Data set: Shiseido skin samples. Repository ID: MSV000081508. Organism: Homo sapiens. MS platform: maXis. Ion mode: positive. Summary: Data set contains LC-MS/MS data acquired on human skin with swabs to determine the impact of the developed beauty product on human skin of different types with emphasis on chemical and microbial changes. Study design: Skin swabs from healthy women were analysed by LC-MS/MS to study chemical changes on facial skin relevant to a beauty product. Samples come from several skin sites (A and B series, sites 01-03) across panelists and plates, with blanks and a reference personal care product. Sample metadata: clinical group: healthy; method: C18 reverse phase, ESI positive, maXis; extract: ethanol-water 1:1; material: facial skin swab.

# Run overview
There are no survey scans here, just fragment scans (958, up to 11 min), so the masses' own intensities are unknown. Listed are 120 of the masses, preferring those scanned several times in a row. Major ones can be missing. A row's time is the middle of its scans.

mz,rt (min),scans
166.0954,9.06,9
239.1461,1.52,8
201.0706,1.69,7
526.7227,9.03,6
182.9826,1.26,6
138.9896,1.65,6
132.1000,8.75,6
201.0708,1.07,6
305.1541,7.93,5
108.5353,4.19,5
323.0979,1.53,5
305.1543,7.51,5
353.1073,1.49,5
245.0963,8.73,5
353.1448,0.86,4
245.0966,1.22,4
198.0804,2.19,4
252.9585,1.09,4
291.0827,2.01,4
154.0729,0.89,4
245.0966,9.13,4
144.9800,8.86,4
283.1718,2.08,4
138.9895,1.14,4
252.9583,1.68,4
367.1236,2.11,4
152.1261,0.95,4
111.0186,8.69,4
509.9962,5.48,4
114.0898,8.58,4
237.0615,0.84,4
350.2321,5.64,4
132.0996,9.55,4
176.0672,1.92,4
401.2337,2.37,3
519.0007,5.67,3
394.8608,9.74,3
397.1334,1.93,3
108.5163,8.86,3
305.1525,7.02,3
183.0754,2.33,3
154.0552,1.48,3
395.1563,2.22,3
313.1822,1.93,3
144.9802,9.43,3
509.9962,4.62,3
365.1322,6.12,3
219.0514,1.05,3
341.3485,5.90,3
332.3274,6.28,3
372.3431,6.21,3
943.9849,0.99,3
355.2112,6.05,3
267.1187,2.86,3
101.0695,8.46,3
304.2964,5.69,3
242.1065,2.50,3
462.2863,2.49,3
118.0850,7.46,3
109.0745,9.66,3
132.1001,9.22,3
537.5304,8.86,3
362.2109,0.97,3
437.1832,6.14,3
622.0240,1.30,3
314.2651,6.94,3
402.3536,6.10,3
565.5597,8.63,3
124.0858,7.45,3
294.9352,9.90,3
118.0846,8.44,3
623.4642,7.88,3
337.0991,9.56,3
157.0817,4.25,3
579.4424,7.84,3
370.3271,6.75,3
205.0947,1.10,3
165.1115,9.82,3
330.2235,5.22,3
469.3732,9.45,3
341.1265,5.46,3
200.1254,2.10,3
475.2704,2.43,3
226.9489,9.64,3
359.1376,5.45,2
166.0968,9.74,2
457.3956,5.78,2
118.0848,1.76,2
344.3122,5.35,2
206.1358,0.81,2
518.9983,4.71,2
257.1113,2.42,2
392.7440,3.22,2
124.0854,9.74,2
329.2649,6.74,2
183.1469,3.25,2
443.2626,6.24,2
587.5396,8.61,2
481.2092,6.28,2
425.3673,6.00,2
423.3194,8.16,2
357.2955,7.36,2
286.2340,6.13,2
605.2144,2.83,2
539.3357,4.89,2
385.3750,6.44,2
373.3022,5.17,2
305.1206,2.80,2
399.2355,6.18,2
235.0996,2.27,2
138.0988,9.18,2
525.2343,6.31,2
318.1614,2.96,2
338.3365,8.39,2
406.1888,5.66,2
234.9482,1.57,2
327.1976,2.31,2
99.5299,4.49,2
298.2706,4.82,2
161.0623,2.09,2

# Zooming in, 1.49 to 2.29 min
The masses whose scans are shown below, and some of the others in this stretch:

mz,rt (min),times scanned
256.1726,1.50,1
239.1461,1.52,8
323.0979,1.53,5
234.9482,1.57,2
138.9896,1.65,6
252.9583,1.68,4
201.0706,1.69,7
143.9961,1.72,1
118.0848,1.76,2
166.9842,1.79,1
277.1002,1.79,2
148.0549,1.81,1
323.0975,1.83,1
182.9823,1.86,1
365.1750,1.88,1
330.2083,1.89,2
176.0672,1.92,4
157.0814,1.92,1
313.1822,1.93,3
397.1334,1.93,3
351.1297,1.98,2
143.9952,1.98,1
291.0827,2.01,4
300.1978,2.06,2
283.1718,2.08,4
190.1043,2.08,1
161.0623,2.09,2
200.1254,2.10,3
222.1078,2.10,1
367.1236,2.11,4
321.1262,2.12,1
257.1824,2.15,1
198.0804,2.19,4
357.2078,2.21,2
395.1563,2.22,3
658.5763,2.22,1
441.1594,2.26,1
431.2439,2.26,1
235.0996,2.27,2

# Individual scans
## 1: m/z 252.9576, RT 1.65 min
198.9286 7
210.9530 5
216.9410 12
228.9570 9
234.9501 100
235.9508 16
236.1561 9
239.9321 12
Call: Reads as inorganic or metal-containing ion.

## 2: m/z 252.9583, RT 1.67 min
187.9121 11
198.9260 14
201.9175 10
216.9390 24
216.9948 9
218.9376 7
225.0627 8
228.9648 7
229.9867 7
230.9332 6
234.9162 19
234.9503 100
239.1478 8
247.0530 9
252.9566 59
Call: Reads as inorganic or metal-containing ion.

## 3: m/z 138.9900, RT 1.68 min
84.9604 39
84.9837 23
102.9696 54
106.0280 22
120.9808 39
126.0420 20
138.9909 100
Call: Reads as calcium adduct ion (CaCH7O5+). This scan alone may not settle the call.

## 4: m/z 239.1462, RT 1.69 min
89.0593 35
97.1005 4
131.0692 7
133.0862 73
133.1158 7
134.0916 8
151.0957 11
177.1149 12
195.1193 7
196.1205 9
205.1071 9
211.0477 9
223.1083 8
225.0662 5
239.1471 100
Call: [M+H]+ of C10H22O6, probably pentaethylene glycol, OCCOCCOCCOCCOCCO.
Chance of each structure for C10H22O6 [M+H]+:
pentaethylene glycol, OCCOCCOCCOCCOCCO 84%
not listed 16%
Peaks:
239.1471 = precursor
205.1071 = C9H17O5+
151.0957 = C6H15O4+ (piece *OCCOCCOCCO)
133.0862 = C6H13O3+ (piece *CCOCCOCCO)
131.0692 = C6H11O3+
97.1005 = C7H13+
89.0593 = C4H9O2+ (piece *CCOCCO)

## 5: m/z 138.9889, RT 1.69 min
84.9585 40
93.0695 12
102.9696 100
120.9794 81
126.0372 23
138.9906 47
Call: Reads as inorganic or metal-containing ion. This scan alone may not settle the call.

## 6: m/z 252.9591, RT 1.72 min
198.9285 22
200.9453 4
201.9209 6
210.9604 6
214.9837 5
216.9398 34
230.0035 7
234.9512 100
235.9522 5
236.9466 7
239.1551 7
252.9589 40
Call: Reads as inorganic or metal-containing ion.

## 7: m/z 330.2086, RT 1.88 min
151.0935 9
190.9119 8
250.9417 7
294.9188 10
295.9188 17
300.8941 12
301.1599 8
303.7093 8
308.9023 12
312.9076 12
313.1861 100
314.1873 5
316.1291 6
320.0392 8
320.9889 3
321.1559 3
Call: Best ion formula, uncertain: C20H28NO3+. This scan alone may not settle the call.

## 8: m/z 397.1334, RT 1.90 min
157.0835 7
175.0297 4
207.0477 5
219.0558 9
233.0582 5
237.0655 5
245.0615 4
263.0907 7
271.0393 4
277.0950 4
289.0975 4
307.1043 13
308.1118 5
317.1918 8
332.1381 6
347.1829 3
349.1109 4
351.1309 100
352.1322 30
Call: Losses from the precursor: CH2O2 to 351.1309. Candidate ion formulas, none certain: C20H21N4O3S+ 0.25.

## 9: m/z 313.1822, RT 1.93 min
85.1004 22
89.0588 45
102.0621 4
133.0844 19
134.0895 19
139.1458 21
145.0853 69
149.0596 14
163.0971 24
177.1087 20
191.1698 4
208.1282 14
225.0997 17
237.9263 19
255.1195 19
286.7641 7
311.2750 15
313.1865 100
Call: C13H29O8+; most likely C13H28O8 as [M+H]+. No structure assigned. Class: Glycerolipids. This scan alone may not settle the call.
Chance of each structure for C13H28O8 [M+H]+:
OCCOCCOCCOCC(O)COCCOCCO (in silico) 8%
pentaerythritol ethoxylate (3/4 EO/OH), OCCOCC(COCCO)(COCCO)COCCO 5%
not listed 87%
Peaks:
313.1865 = precursor
225.0997 = C8H17O7+ loss of C5H12O
163.0971 = C7H15O4+
149.0596 = C9H9O2+
145.0853 = C7H13O3+
133.0844 = C6H13O3+
89.0588 = C4H9O2+
85.1004 = C6H13+

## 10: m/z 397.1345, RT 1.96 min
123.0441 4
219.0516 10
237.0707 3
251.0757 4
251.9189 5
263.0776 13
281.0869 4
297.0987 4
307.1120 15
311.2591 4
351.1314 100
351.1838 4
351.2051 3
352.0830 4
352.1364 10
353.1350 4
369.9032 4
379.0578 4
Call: Losses from the precursor: CH2O2 to 351.1314. Candidate ion formulas, none certain: C20H21N4O3S+ 0.10.

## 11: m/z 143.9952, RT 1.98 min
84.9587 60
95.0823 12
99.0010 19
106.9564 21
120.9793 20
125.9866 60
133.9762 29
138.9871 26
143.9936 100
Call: Reads as inorganic or metal-containing ion.

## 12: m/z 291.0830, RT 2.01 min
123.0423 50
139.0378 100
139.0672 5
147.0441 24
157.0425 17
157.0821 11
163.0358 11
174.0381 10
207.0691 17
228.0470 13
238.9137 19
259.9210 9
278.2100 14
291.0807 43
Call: C15H15O6+; most likely C15H14O6 as [M+H]+. No structure assigned. Class: Flavonoids. This scan alone may not settle the call.
Chance of each structure for C15H14O6 [M+H]+:
epicatechin, Oc1cc(O)c2c(c1)OC(c1ccc(O)c(O)c1)C(O)C2 20%
2-(2,3-dihydroxyphenyl)-3,4-dihydro-2H-chromene-3,5,7-triol, Oc1cc(O)c2c(c1)OC(c1cccc(O)c1O)C(O)C2 9%
not listed 71%
Peaks:
147.0441 = C9H7O2+
139.0378 = C7H7O3+
123.0423 = C7H7O2+

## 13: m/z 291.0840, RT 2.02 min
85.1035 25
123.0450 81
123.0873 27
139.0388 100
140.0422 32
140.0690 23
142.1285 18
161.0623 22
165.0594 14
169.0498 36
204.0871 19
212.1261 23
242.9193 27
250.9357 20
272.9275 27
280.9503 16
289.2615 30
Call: The ion is C15H15O6+. This scan alone may not settle the call.

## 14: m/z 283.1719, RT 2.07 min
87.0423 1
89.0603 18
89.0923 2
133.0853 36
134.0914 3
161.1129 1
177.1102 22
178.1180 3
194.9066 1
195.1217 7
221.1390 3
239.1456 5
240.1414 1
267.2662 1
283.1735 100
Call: Best ion formula, uncertain: C12H27O7+.
Chance of each structure for C12H26O7 [M+H]+:
Hexaethylene glycol, OCCOCCOCCOCCOCCOCCO 42%
not listed 58%
Peaks:
283.1735 = precursor
221.1390 = C10H21O5+ loss of C2H6O2
195.1217 = C8H19O5+ loss of C4H8O2
133.0853 = C6H13O3+
89.0603 = C4H9O2+

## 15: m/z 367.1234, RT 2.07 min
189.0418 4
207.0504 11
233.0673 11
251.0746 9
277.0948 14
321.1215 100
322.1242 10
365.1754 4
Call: Candidate ion formulas, none certain: C14H23O11+ 0.75; C15H19N4O7+ 0.12. The first would be C14H22O11 as [M+H]+. If C14H23O11+: peaks explained: 321.1215 C13H21O9+, 277.0948 C11H17O8+, 251.0746 C9H15O8+, 233.0673 C9H13O7+, 207.0504 C7H11O7+, 189.0418 C7H9O6+.

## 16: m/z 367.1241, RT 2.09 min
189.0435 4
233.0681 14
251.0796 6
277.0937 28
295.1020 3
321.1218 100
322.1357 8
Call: Candidate ion formulas, none certain: C15H19N4O7+ 0.14.

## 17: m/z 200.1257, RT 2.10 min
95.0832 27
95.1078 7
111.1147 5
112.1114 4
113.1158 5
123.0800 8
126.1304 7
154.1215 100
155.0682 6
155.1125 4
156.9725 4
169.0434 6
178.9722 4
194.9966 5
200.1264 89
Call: C10H18NO3+; most likely C10H17NO3 as [M+H]+. No structure assigned. Class: Carboxylic acids and derivatives. This scan alone may not settle the call.
Chance of each structure for C10H17NO3 [M+H]+:
4-(acetamidomethyl)cyclohexane-1-carboxylic acid, CC(=O)NCC1CCC(C(=O)O)CC1 25%
1-acetamido-4-methylcyclohexane-1-carboxylic acid, CC(=O)NC1(C(=O)O)CCC(C)CC1 6%
2-acetamido-2-cyclohexylacetic acid, CC(=O)NC(C(=O)O)C1CCCCC1 5%
not listed 64%
Peaks:
200.1264 = precursor
154.1215 = C9H16NO+ loss of CH2O2
123.0800 = C8H11O+ loss of C2H7NO2
112.1114 = C7H14N+ loss of C3H4O3

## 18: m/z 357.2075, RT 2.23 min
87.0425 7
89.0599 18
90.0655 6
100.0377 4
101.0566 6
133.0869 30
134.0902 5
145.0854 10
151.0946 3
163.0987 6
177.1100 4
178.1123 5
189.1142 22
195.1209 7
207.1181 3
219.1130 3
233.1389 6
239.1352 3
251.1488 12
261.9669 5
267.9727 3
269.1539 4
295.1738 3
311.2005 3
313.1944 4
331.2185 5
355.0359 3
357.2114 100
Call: Losses from the precursor: CH2O2 to 311.2005. Fragments with one fitting formula: 89.0599 C4H9O2+, 87.0425 C4H7O2+. Commonly read as 89.0599 (polyethylene glycol unit), though other structures fit.

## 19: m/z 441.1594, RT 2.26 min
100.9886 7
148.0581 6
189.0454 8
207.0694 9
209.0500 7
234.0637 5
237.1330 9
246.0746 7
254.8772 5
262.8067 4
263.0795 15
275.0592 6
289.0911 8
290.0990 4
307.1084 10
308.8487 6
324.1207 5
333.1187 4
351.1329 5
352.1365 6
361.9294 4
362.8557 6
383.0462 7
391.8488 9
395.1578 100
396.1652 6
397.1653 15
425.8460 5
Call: Candidate ion formulas, none certain: C22H25N4O4S+ 0.17.

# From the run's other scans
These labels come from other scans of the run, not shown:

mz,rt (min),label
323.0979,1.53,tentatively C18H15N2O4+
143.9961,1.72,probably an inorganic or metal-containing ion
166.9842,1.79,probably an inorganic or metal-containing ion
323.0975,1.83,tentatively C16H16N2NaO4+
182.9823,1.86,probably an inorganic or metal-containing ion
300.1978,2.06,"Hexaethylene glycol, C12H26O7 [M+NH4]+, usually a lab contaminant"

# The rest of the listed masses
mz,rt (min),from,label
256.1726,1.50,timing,"probably [M+NH4]+ of the molecule that gives 239.1461 (likely pentaethylene glycol), usually a lab contaminant"
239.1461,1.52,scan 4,"likely pentaethylene glycol, C10H22O6 [M+H]+, usually a lab contaminant"
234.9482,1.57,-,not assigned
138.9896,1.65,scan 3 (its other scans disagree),probably a calcium adduct ion
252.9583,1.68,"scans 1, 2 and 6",probably an inorganic or metal-containing ion
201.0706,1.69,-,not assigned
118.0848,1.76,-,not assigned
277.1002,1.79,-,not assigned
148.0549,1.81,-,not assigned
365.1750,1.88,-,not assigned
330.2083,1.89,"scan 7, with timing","tentatively C20H28NO3+, though it may just be [M+NH4]+ of the molecule that gives 313.1822 (C13H28O8)"
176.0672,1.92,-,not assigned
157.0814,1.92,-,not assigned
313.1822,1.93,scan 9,probably C13H28O8 [M+H]+
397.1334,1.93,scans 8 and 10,not assigned
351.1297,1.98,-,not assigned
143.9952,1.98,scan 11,probably an inorganic or metal-containing ion
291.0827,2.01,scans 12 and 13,probably C15H14O6 [M+H]+
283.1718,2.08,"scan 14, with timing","probably [M+H]+ of the molecule that gives 300.1978 (Hexaethylene glycol), usually a lab contaminant"
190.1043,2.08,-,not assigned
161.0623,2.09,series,"probably an ethoxylated polymer, in a series with steps of C2H4O"
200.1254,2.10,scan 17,probably C10H17NO3 [M+H]+
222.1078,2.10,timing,probably [M+Na]+ of the molecule that gives 200.1254 (C10H17NO3)
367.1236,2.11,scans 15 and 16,not assigned
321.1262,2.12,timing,"probably [M+K]+ of the molecule that gives 300.1978 (Hexaethylene glycol), usually a lab contaminant"
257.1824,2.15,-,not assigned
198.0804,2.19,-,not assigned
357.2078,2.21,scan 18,not assigned
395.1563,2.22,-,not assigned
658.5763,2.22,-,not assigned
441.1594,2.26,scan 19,not assigned
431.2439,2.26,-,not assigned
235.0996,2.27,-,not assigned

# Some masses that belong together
- At 1.52 min, 2 masses probably come from one molecule, likely pentaethylene glycol (C10H22O6), usually a lab contaminant: 239.1461 [M+H]+ and 256.1726 [M+NH4]+.
- At 2.06 min, 3 masses probably come from one molecule, Hexaethylene glycol (C12H26O7), usually a lab contaminant: 300.1978 [M+NH4]+, 283.1718 [M+H]+ and 321.1262 [M+K]+.
- At 2.10 min, 2 masses probably come from one molecule, C10H17NO3: 200.1254 [M+H]+ and 222.1078 [M+Na]+.